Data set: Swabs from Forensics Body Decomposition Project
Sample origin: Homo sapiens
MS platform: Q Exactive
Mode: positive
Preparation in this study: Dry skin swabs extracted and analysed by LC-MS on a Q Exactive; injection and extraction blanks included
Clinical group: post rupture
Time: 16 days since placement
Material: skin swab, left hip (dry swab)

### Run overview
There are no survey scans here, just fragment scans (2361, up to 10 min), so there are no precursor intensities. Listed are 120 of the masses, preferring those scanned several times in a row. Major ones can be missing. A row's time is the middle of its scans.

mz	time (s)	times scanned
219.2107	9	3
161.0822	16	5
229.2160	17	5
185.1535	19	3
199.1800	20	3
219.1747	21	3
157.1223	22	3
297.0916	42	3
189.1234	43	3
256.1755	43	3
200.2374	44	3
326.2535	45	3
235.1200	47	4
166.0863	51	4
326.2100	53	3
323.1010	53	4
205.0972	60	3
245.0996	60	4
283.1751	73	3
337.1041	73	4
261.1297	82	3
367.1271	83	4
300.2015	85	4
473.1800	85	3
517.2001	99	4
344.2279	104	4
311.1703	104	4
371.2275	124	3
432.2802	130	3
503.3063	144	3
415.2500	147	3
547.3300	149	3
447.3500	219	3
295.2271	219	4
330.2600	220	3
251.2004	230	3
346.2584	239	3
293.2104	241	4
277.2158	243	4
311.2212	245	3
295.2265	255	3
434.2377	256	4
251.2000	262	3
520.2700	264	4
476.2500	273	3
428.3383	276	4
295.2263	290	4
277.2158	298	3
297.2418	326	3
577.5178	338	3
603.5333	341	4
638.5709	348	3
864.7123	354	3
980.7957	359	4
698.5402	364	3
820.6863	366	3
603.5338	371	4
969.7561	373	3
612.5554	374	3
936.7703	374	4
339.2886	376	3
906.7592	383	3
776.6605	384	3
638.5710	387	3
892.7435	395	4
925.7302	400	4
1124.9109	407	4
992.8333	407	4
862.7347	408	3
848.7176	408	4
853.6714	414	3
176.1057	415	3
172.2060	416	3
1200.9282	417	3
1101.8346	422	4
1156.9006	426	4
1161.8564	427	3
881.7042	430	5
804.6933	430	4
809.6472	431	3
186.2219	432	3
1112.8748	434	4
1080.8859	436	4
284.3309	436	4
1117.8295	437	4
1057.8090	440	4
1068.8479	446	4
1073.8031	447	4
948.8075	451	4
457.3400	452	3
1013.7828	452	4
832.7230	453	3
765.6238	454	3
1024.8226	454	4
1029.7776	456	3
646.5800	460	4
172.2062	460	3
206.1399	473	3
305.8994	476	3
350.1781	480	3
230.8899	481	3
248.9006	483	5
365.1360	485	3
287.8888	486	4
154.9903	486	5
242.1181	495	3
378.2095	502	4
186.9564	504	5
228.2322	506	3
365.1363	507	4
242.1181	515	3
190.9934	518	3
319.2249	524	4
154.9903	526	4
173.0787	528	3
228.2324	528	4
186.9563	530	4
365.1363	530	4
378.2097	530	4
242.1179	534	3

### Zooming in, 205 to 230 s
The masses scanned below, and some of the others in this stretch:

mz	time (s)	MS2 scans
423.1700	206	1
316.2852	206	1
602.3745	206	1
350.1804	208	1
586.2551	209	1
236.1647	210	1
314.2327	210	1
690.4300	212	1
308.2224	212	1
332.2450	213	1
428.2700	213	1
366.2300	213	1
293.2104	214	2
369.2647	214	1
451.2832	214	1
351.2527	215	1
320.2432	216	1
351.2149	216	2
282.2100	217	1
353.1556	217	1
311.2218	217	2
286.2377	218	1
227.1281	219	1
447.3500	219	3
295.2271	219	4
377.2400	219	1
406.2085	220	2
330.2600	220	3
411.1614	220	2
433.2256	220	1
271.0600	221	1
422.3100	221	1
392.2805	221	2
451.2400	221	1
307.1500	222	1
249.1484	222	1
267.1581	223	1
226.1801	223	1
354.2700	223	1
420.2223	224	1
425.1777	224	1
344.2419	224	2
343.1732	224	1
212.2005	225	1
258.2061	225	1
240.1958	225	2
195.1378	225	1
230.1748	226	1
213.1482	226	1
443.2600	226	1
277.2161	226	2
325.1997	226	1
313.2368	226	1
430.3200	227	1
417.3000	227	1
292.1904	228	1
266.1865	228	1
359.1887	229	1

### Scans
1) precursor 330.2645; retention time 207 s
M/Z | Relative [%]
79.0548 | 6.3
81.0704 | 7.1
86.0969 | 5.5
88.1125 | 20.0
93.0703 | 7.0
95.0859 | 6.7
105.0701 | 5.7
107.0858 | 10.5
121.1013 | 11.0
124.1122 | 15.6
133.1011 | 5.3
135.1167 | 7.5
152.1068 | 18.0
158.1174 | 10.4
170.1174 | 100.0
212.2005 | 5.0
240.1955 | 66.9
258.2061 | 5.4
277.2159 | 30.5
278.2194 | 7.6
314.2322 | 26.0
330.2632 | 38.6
Candidate ion formulas, none certain: C18H36NO4+, score 0.71. If C18H36NO4+: fragments: 314.2322 C17H32NO4+, 277.2159 C18H29O2+, 258.2061 C14H28NO3+, 240.1955 C14H26NO2+, 212.2005 C13H26NO+, 170.1174 C9H16NO2+, 158.1174 C8H16NO2+, 152.1068 C9H14NO+, 135.1167 C10H15+, 124.1122 C8H14N+, 121.1013 C9H13+, 107.0858 C8H11+, 105.0701 C8H9+, 95.0859 C7H11+, 93.0703 C7H9+, 88.1125 C5H14N+, 86.0969 C5H12N+, 81.0704 C6H9+, 79.0548 C6H7+.

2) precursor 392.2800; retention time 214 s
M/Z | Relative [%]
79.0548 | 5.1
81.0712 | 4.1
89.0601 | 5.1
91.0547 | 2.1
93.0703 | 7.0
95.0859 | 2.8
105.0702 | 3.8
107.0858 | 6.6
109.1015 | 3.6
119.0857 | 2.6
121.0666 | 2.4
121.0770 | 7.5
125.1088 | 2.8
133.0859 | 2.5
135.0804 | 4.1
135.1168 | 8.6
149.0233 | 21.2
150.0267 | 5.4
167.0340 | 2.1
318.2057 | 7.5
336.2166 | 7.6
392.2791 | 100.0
Tentative composition C23H38NO4+.
Annotated peaks: 79.0548 = C6H7+; 91.0547 = C7H7+; 93.0703 = C7H9+; 95.0859 = C7H11+; 105.0702 = C8H9+; 107.0858 = C8H11+; 109.1015 = C8H13+; 119.0857 = C9H11+; 135.0804 = C9H11O+; 135.1168 = C10H15+; 149.0233 = C8H5O3+; 167.0340 = C8H7O4+; 318.2057 = C19H28NO3+; 336.2166 = C19H30NO4+; 392.2791 = C23H38NO4+ precursor

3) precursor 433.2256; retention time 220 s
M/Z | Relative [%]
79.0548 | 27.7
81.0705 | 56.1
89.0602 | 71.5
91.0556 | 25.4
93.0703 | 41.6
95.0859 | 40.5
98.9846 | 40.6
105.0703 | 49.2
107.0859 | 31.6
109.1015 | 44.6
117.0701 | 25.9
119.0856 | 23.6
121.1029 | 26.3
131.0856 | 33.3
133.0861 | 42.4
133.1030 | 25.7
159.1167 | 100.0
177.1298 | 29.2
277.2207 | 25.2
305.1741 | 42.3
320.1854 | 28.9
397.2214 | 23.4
Small ions: 159.1167 C12H15+, 131.0856 C10H11+, 119.0856 C9H11+, 117.0701 C9H9+, 109.1015 C8H13+, 107.0859 C8H11+, 105.0703 C8H9+, 95.0859 C7H11+, 93.0703 C7H9+, 89.0602 C4H9O2+, 81.0705 C6H9+, 79.0548 C6H7+.

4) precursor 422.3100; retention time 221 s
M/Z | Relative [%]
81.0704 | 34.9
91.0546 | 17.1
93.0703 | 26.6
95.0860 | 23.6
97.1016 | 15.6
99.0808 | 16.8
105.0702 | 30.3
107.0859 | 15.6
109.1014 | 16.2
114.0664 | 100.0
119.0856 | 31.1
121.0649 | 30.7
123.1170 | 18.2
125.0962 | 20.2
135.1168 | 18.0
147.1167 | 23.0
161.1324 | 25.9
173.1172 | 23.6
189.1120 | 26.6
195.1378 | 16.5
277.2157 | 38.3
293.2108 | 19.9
Tentative composition C21H44NO7+. A better scan would help confirm this.
Annotated peaks: 81.0704 = C6H9+; 91.0546 = C7H7+; 93.0703 = C7H9+; 95.0860 = C7H11+; 97.1016 = C7H13+; 99.0808 = C6H11O+; 105.0702 = C8H9+; 107.0859 = C8H11+; 109.1014 = C8H13+; 119.0856 = C9H11+; 121.0649 = C8H9O+; 123.1170 = C9H15+; 125.0962 = C8H13O+; 135.1168 = C10H15+; 147.1167 = C11H15+; 161.1324 = C12H17+; 173.1172 = C9H17O3+; 189.1120 = C9H17O4+; 195.1378 = C12H19O2+; 277.2157 = C18H29O2+; 293.2108 = C18H29O3+

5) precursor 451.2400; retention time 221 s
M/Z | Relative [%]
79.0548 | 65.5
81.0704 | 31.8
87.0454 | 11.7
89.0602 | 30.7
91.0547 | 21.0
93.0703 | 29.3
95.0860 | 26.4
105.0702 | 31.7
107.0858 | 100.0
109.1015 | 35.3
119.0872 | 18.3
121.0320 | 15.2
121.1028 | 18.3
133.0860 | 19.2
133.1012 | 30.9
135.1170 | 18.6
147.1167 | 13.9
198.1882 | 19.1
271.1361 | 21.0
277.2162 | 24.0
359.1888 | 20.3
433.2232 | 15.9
Small ions: 147.1167 C11H15+, 135.1170 C10H15+, 109.1015 C8H13+, 107.0858 C8H11+, 105.0702 C8H9+, 95.0860 C7H11+, 93.0703 C7H9+, 91.0547 C7H7+, 89.0602 C4H9O2+, 81.0704 C6H9+, 79.0548 C6H7+.

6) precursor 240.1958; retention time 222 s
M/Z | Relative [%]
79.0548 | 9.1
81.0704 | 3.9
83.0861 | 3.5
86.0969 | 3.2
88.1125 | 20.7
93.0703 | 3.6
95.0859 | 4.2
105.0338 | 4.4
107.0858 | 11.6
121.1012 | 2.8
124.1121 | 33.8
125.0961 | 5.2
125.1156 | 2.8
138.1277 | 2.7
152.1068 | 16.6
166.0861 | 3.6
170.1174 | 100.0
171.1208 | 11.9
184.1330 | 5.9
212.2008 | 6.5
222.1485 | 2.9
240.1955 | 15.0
Ion formula C14H26NO2+; adduct and structure open.
Annotated peaks: 79.0548 = C6H7+; 88.1125 = C5H14N+; 95.0859 = C7H11+; 105.0338 = C7H5O+; 107.0858 = C8H11+; 124.1121 = C8H14N+; 125.0961 = C8H13O+; 152.1068 = C9H14NO+; 170.1174 = C9H16NO2+; 184.1330 = C10H18NO2+; 212.2008 = C13H26NO+; 240.1955 = C14H26NO2+ precursor
Ranked candidates for C14H27NO3 [M+H-H2O]+: 9-oxo-9-(pentylamino)nonanoic acid, CCCCCNC(=O)CCCCCCCC(=O)O, p=0.09; CCC(C)CNC(=O)CCCCCCCC(=O)O (in silico), p=0.05; not listed, p=0.86

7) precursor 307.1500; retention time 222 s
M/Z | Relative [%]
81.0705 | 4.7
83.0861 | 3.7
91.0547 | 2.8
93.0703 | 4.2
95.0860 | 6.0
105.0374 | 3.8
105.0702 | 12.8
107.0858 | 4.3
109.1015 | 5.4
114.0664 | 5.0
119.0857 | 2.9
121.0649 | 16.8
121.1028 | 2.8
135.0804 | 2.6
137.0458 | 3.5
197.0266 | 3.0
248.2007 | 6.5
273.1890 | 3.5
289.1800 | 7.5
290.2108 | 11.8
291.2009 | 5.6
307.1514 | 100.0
C15H24NaO5+; most likely C15H24O5 as [M+Na]+. No structure assigned.
Annotated peaks: 81.0705 = C6H9+; 83.0861 = C6H11+; 91.0547 = C7H7+; 93.0703 = C7H9+; 95.0860 = C7H11+; 105.0702 = C8H9+; 107.0858 = C8H11+; 109.1015 = C8H13+; 119.0857 = C9H11+; 121.0649 = C8H9O+; 135.0804 = C9H11O+; 307.1514 = C15H24NaO5+ precursor
Ranked candidates for C15H24O5 [M+Na]+: CC1CCC2C(C)C(O)OC3OCC4(C)CC1C32OO4, p=0.10; CC1CCC2C(C)CCC3C(C)C(=O)OC(O1)C23OO, p=0.06; Dihydroartemisinin, CC1CCC2C(C)C(O)OC3OC4(C)CCC1C32OO4, p=0.03; not listed, p=0.81

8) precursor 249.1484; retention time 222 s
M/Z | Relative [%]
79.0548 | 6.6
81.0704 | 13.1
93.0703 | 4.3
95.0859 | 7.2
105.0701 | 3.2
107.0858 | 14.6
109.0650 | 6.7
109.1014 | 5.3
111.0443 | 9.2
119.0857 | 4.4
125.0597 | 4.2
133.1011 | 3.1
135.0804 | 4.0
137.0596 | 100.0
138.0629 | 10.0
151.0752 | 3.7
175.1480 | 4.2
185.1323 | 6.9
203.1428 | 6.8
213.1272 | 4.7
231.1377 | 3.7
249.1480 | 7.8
Ion formula C15H21O3+; adduct and structure open.
Annotated peaks: 79.0548 = C6H7+; 81.0704 = C6H9+; 93.0703 = C7H9+; 95.0859 = C7H11+; 107.0858 = C8H11+; 109.0650 = C7H9O+; 109.1014 = C8H13+; 111.0443 = C6H7O2+; 119.0857 = C9H11+; 125.0597 = C7H9O2+; 135.0804 = C9H11O+; 137.0596 = C8H9O2+; 175.1480 = C13H19+; 185.1323 = C14H17+; 203.1428 = C14H19O+; 213.1272 = C15H17O+; 249.1480 = C15H21O3+ precursor

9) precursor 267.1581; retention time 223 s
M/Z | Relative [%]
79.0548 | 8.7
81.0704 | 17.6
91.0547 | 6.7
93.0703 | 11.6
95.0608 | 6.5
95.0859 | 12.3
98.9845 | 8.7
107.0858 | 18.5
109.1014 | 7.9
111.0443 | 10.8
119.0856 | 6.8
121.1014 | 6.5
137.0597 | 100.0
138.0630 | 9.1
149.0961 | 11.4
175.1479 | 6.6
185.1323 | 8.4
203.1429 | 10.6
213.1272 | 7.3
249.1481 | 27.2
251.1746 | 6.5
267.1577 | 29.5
Ion formula C15H23O4+; adduct and structure open.
Annotated peaks: 79.0548 = C6H7+; 81.0704 = C6H9+; 91.0547 = C7H7+; 93.0703 = C7H9+; 95.0859 = C7H11+; 107.0858 = C8H11+; 109.1014 = C8H13+; 111.0443 = C6H7O2+; 119.0856 = C9H11+; 121.1014 = C9H13+; 137.0597 = C8H9O2+; 149.0961 = C10H13O+; 175.1479 = C13H19+; 185.1323 = C14H17+; 203.1429 = C14H19O+; 213.1272 = C15H17O+; 249.1481 = C15H21O3+; 267.1577 = C15H23O4+ precursor

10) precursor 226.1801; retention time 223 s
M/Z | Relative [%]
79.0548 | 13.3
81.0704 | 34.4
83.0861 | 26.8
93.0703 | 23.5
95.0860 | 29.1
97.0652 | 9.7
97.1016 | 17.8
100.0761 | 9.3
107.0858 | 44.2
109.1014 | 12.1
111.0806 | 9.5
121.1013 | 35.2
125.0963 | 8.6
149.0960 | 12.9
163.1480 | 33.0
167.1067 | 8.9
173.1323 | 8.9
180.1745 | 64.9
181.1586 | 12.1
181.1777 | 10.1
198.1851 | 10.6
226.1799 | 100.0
Level 3: related to the [M+H-H2O]+ ion of Brassylic acid, O=C(O)CCCCCCCCCCCC(=O)O, with +HN -O (-0.9840 Da). Ion formula C13H24NO2+. Likely change: O replaced by NH (such as acid to amide). The formula is firmer than the structure.
Annotated peaks: 79.0548 = C6H7+; 81.0704 = C6H9+; 83.0861 = C6H11+; 93.0703 = C7H9+; 95.0860 = C7H11+; 97.0652 = C6H9O+; 97.1016 = C7H13+; 100.0761 = C5H10NO+; 107.0858 = C8H11+; 109.1014 = C8H13+; 111.0806 = C7H11O+; 121.1013 = C9H13+; 125.0963 = C8H13O+; 163.1480 = C12H19+; 173.1323 = C13H17+; 180.1745 = C12H22N+; 181.1586 = C12H21O+; 226.1799 = C13H24NO2+ precursor

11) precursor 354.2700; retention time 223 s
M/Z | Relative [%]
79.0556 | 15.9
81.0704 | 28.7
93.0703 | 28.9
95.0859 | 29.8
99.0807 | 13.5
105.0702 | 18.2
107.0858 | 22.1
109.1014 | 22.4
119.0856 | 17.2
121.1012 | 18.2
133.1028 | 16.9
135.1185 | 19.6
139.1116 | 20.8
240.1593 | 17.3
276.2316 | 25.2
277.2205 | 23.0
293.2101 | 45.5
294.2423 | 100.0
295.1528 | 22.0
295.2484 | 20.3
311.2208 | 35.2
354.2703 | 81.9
Small ions: 121.1012 C9H13+, 119.0856 C9H11+, 109.1014 C8H13+, 107.0858 C8H11+, 105.0702 C8H9+, 99.0807 C6H11O+, 95.0859 C7H11+, 93.0703 C7H9+, 81.0704 C6H9+.

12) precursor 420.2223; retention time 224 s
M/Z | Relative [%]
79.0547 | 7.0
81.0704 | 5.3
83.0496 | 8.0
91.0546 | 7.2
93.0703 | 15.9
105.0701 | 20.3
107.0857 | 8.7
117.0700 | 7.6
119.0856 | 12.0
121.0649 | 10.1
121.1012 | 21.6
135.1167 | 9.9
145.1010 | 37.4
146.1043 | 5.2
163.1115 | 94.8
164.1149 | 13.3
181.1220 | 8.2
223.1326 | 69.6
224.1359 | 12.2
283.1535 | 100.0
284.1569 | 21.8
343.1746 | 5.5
C19H34NO9+; most likely C19H30O9 as [M+NH4]+. No structure assigned.
Annotated peaks: 79.0547 = C6H7+; 81.0704 = C6H9+; 83.0496 = C5H7O+; 91.0546 = C7H7+; 93.0703 = C7H9+; 105.0701 = C8H9+; 107.0857 = C8H11+; 117.0700 = C9H9+; 119.0856 = C9H11+; 121.0649 = C8H9O+; 121.1012 = C9H13+; 135.1167 = C10H15+; 145.1010 = C11H13+; 163.1115 = C11H15O+; 181.1220 = C11H17O2+; 223.1326 = C13H19O3+; 283.1535 = C15H23O5+; 343.1746 = C17H27O7+
Ranked candidates for C19H30O9 [M+NH4]+: CC(=O)OCC(OC(C)=O)C(OC(C)=O)C1OC(C)(C)CC(OC(C)=O)C1C, p=0.07; CCC(OC(C)=O)C(C)C1OC(OC(C)=O)(C(=O)OC)CC(OC(C)=O)C1C, p=0.03; not listed, p=0.90

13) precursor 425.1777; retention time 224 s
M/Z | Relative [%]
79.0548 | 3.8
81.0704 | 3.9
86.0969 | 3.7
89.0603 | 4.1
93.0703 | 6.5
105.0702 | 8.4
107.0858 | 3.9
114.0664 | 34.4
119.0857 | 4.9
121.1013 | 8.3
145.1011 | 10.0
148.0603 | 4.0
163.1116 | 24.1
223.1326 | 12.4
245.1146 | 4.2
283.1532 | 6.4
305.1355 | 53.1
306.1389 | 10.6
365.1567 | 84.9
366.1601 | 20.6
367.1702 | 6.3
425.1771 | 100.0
Elutes with scan 12, and the two masses fit one molecule, C19H30O9, as [M+NH4]+ there and [M+Na]+ here. So this ion is probably C19H30NaO9+.
Annotated peaks: 79.0548 = C6H7+; 81.0704 = C6H9+; 89.0603 = C4H9O2+; 93.0703 = C7H9+; 105.0702 = C8H9+; 107.0858 = C8H11+; 119.0857 = C9H11+; 121.1013 = C9H13+; 145.1011 = C11H13+; 163.1116 = C11H15O+; 223.1326 = C13H19O3+; 245.1146 = C13H18NaO3+; 305.1355 = C15H22NaO5+; 365.1567 = C17H26NaO7+; 425.1771 = C19H30NaO9+ precursor
Ranked candidates for C19H30O9 [M+Na]+: CCC(OC(C)=O)C(C)C1OC(OC(C)=O)(C(=O)OC)CC(OC(C)=O)C1C, p=0.07; CC(=O)OCC(OC(C)=O)C(OC(C)=O)C1OC(C)(C)CC(OC(C)=O)C1C, p=0.05; CCC(OC(C)=O)C(OC(C)=O)C1OC(C)(C(=O)OC)CC(OC(C)=O)C1C, p=0.04; CCC(OC(C)=O)C(OC(C)=O)C1OC(OC(C)=O)(C(=O)OC)CC(C)C1C, p=0.04; not listed, p=0.80

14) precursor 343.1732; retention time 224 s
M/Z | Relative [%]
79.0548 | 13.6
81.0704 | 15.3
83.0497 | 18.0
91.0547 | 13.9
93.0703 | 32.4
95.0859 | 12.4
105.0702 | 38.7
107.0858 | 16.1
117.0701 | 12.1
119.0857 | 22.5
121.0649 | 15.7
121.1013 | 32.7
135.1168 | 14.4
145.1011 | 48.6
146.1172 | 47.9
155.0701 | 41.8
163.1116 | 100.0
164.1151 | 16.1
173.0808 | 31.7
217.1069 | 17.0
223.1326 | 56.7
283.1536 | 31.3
C17H27O7+; most likely C17H26O7 as [M+H]+. No structure assigned. Class: Carboxylic acids and derivatives.
Annotated peaks: 79.0548 = C6H7+; 81.0704 = C6H9+; 83.0497 = C5H7O+; 91.0547 = C7H7+; 93.0703 = C7H9+; 95.0859 = C7H11+; 105.0702 = C8H9+; 107.0858 = C8H11+; 117.0701 = C9H9+; 119.0857 = C9H11+; 121.0649 = C8H9O+; 121.1013 = C9H13+; 135.1168 = C10H15+; 145.1011 = C11H13+; 155.0701 = C8H11O3+; 163.1116 = C11H15O+; 173.0808 = C8H13O4+; 217.1069 = C10H17O5+; 223.1326 = C13H19O3+; 283.1536 = C15H23O5+

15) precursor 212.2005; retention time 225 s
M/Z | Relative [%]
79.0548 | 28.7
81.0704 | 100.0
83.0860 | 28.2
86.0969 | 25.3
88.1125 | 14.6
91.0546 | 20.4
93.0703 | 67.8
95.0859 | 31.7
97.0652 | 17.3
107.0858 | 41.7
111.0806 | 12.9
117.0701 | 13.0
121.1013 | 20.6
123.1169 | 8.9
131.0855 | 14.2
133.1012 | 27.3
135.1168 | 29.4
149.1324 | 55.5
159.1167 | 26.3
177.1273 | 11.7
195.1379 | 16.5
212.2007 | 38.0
C13H26NO+; most likely C13H25NO as [M+H]+. No structure assigned.
Annotated peaks: 79.0548 = C6H7+; 81.0704 = C6H9+; 83.0860 = C6H11+; 86.0969 = C5H12N+; 88.1125 = C5H14N+; 91.0546 = C7H7+; 93.0703 = C7H9+; 95.0859 = C7H11+; 97.0652 = C6H9O+; 107.0858 = C8H11+; 111.0806 = C7H11O+; 123.1169 = C9H15+; 135.1168 = C10H15+; 149.1324 = C11H17+; 212.2007 = C13H26NO+ precursor

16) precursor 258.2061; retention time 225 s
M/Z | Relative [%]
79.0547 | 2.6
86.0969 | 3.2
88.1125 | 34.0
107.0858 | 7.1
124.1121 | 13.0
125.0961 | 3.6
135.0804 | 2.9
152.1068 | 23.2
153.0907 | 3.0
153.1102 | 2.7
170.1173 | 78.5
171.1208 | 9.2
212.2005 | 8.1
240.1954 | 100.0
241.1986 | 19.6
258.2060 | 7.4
C14H28NO3+; most likely C14H27NO3 as [M+H]+. No structure assigned. Class: Fatty Acyls.
Annotated peaks: 88.1125 = C5H14N+; 107.0858 = C8H11+; 124.1121 = C8H14N+; 170.1173 = C9H16NO2+; 212.2005 = C13H26NO+; 240.1954 = C14H26NO2+; 258.2060 = C14H28NO3+ precursor
Ranked candidates for C14H27NO3 [M+H]+: 9-oxo-9-(pentylamino)nonanoic acid, CCCCCNC(=O)CCCCCCCC(=O)O, p=0.26; CCC(C)CNC(=O)CCCCCCCC(=O)O (in silico), p=0.07; not listed, p=0.67

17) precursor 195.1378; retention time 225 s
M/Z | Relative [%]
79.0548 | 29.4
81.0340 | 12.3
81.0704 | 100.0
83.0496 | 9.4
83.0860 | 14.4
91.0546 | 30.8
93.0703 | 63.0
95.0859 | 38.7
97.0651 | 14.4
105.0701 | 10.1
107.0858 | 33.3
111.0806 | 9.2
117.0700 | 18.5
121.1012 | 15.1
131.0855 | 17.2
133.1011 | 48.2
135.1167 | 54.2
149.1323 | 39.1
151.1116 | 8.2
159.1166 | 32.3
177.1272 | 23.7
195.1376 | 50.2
Ion formula C12H19O2+; adduct and structure open.
Annotated peaks: 79.0548 = C6H7+; 81.0340 = C5H5O+; 81.0704 = C6H9+; 83.0496 = C5H7O+; 83.0860 = C6H11+; 91.0546 = C7H7+; 93.0703 = C7H9+; 95.0859 = C7H11+; 97.0651 = C6H9O+; 105.0701 = C8H9+; 107.0858 = C8H11+; 111.0806 = C7H11O+; 117.0700 = C9H9+; 121.1012 = C9H13+; 131.0855 = C10H11+; 135.1167 = C10H15+; 149.1323 = C11H17+; 151.1116 = C10H15O+; 159.1166 = C12H15+; 177.1272 = C12H17O+; 195.1376 = C12H19O2+ precursor

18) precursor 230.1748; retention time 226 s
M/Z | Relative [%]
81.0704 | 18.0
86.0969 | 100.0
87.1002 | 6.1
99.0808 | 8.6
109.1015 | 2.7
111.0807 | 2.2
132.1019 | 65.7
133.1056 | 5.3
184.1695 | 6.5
C12H24NO3+; most likely C12H23NO3 as [M+H]+. No structure assigned. Class: Carboxylic acids and derivatives.
Annotated peaks: 81.0704 = C6H9+; 86.0969 = C5H12N+; 99.0808 = C6H11O+; 132.1019 = C6H14NO2+; 184.1695 = C11H22NO+

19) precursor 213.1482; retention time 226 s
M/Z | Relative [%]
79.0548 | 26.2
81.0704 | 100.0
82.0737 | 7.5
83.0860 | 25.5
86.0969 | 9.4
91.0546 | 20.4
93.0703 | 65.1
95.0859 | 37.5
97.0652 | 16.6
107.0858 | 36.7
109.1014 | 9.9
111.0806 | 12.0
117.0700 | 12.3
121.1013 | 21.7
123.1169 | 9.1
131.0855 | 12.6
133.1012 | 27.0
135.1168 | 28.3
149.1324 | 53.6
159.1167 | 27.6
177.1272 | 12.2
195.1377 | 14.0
Ion formula C12H21O3+; adduct and structure open.
Annotated peaks: 79.0548 = C6H7+; 81.0704 = C6H9+; 83.0860 = C6H11+; 91.0546 = C7H7+; 93.0703 = C7H9+; 95.0859 = C7H11+; 97.0652 = C6H9O+; 107.0858 = C8H11+; 109.1014 = C8H13+; 111.0806 = C7H11O+; 117.0700 = C9H9+; 121.1013 = C9H13+; 123.1169 = C9H15+; 131.0855 = C10H11+; 135.1168 = C10H15+; 149.1324 = C11H17+; 159.1167 = C12H15+; 177.1272 = C12H17O+; 195.1377 = C12H19O2+

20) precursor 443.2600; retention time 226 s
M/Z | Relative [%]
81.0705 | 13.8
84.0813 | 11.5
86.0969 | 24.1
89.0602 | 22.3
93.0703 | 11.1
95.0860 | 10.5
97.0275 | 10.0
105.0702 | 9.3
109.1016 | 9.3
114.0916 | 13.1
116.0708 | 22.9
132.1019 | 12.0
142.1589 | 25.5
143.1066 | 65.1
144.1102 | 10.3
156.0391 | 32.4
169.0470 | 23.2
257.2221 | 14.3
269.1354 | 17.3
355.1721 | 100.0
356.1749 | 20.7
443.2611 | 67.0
Small ions: 142.1589 C9H20N+, 116.0708 C5H10NO2+, 109.1016 C8H13+, 105.0702 C8H9+, 95.0860 C7H11+, 93.0703 C7H9+, 89.0602 C4H9O2+, 86.0969 C5H12N+, 84.0813 C5H10N+, 81.0705 C6H9+.

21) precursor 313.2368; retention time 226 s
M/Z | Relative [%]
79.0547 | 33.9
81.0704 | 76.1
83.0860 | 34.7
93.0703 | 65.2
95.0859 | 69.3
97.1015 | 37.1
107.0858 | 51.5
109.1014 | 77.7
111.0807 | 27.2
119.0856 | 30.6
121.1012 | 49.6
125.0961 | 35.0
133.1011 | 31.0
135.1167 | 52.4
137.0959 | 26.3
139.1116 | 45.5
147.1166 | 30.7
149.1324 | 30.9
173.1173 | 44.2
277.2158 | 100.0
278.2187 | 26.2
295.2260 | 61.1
Ion formula C18H33O4+; adduct and structure open.
Annotated peaks: 79.0547 = C6H7+; 81.0704 = C6H9+; 83.0860 = C6H11+; 93.0703 = C7H9+; 95.0859 = C7H11+; 97.1015 = C7H13+; 107.0858 = C8H11+; 109.1014 = C8H13+; 111.0807 = C7H11O+; 119.0856 = C9H11+; 121.1012 = C9H13+; 125.0961 = C8H13O+; 135.1167 = C10H15+; 137.0959 = C9H13O+; 139.1116 = C9H15O+; 147.1166 = C11H15+; 149.1324 = C11H17+; 173.1173 = C9H17O3+; 277.2158 = C18H29O2+; 295.2260 = C18H31O3+

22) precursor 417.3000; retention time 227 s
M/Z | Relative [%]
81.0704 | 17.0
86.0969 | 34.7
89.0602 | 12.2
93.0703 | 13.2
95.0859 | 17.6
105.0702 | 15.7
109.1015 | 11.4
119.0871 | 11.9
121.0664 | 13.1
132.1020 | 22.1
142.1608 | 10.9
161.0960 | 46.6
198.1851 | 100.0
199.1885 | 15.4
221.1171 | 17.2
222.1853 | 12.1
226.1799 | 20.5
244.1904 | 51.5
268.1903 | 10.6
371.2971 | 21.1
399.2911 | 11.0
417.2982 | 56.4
Precursor loses H2O to 399.2911, CH2O2 to 371.2971. Small ions: 109.1015 C8H13+, 105.0702 C8H9+, 95.0859 C7H11+, 93.0703 C7H9+, 89.0602 C4H9O2+, 86.0969 C5H12N+, 81.0704 C6H9+.

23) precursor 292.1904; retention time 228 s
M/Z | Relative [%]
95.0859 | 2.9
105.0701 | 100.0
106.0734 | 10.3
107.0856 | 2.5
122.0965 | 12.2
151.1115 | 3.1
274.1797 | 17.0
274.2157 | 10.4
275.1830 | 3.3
C17H26NO3+; most likely C17H25NO3 as [M+H]+. No structure assigned. Class: Fatty Acyls.
Annotated peaks: 105.0701 = C8H9+; 122.0965 = C8H12N+; 274.1797 = C17H24NO2+
Ranked candidates for C17H25NO3 [M+H]+: 9-oxo-9-(2-phenylethylamino)nonanoic acid, O=C(O)CCCCCCCC(=O)NCCc1ccccc1 (in silico), p=0.21; 9-hydroxy-8-oxo-N-(2-phenylethyl)nonanamide, O=C(CO)CCCCCCC(=O)NCCc1ccccc1, p=0.05; not listed, p=0.74

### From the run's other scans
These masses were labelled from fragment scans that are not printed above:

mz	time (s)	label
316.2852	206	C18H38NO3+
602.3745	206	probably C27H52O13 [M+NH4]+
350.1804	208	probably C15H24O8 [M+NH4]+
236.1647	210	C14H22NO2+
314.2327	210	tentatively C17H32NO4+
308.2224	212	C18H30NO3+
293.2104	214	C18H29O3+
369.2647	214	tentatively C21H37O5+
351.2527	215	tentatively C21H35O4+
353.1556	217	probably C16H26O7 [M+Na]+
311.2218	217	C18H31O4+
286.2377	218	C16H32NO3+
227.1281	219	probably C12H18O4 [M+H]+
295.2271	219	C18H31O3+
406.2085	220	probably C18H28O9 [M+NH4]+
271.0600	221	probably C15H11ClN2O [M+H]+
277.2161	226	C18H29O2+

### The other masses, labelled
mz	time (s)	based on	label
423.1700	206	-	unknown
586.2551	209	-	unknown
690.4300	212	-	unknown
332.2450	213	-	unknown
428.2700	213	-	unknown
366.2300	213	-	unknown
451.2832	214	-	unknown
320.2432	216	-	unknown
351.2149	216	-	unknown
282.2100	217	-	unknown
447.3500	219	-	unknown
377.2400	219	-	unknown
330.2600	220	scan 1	unknown
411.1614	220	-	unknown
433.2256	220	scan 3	unknown
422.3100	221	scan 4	tentatively C21H44NO7+
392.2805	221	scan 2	tentatively C23H38NO4+
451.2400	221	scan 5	unknown
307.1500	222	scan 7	probably C15H24O5 [M+Na]+
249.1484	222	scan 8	C15H21O3+
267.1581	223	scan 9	C15H23O4+
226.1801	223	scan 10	C13H24NO2+
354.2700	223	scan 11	unknown
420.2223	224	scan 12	probably C19H30O9 [M+NH4]+
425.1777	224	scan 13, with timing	probably [M+Na]+ of the molecule that gives 420.2223 (C19H30O9)
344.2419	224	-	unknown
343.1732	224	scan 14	probably C17H26O7 [M+H]+
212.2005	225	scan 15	probably C13H25NO [M+H]+
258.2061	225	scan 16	probably C14H27NO3 [M+H]+
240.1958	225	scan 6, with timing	probably [M+H-H2O]+ of the molecule that gives 258.2061 (C14H27NO3)
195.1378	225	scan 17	C12H19O2+
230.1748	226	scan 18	probably C12H23NO3 [M+H]+
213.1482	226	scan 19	C12H21O3+
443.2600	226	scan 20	unknown
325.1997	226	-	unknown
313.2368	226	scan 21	C18H33O4+
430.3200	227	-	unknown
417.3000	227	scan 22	unknown
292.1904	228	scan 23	probably C17H25NO3 [M+H]+
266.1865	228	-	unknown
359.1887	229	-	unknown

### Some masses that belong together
- At 224 s, 2 masses probably come from one molecule, C19H30O9: 420.2223 [M+NH4]+ and 425.1777 [M+Na]+.
- At 225 s, 2 masses probably come from one molecule, C14H27NO3: 258.2061 [M+H]+ and 240.1958 [M+H-H2O]+.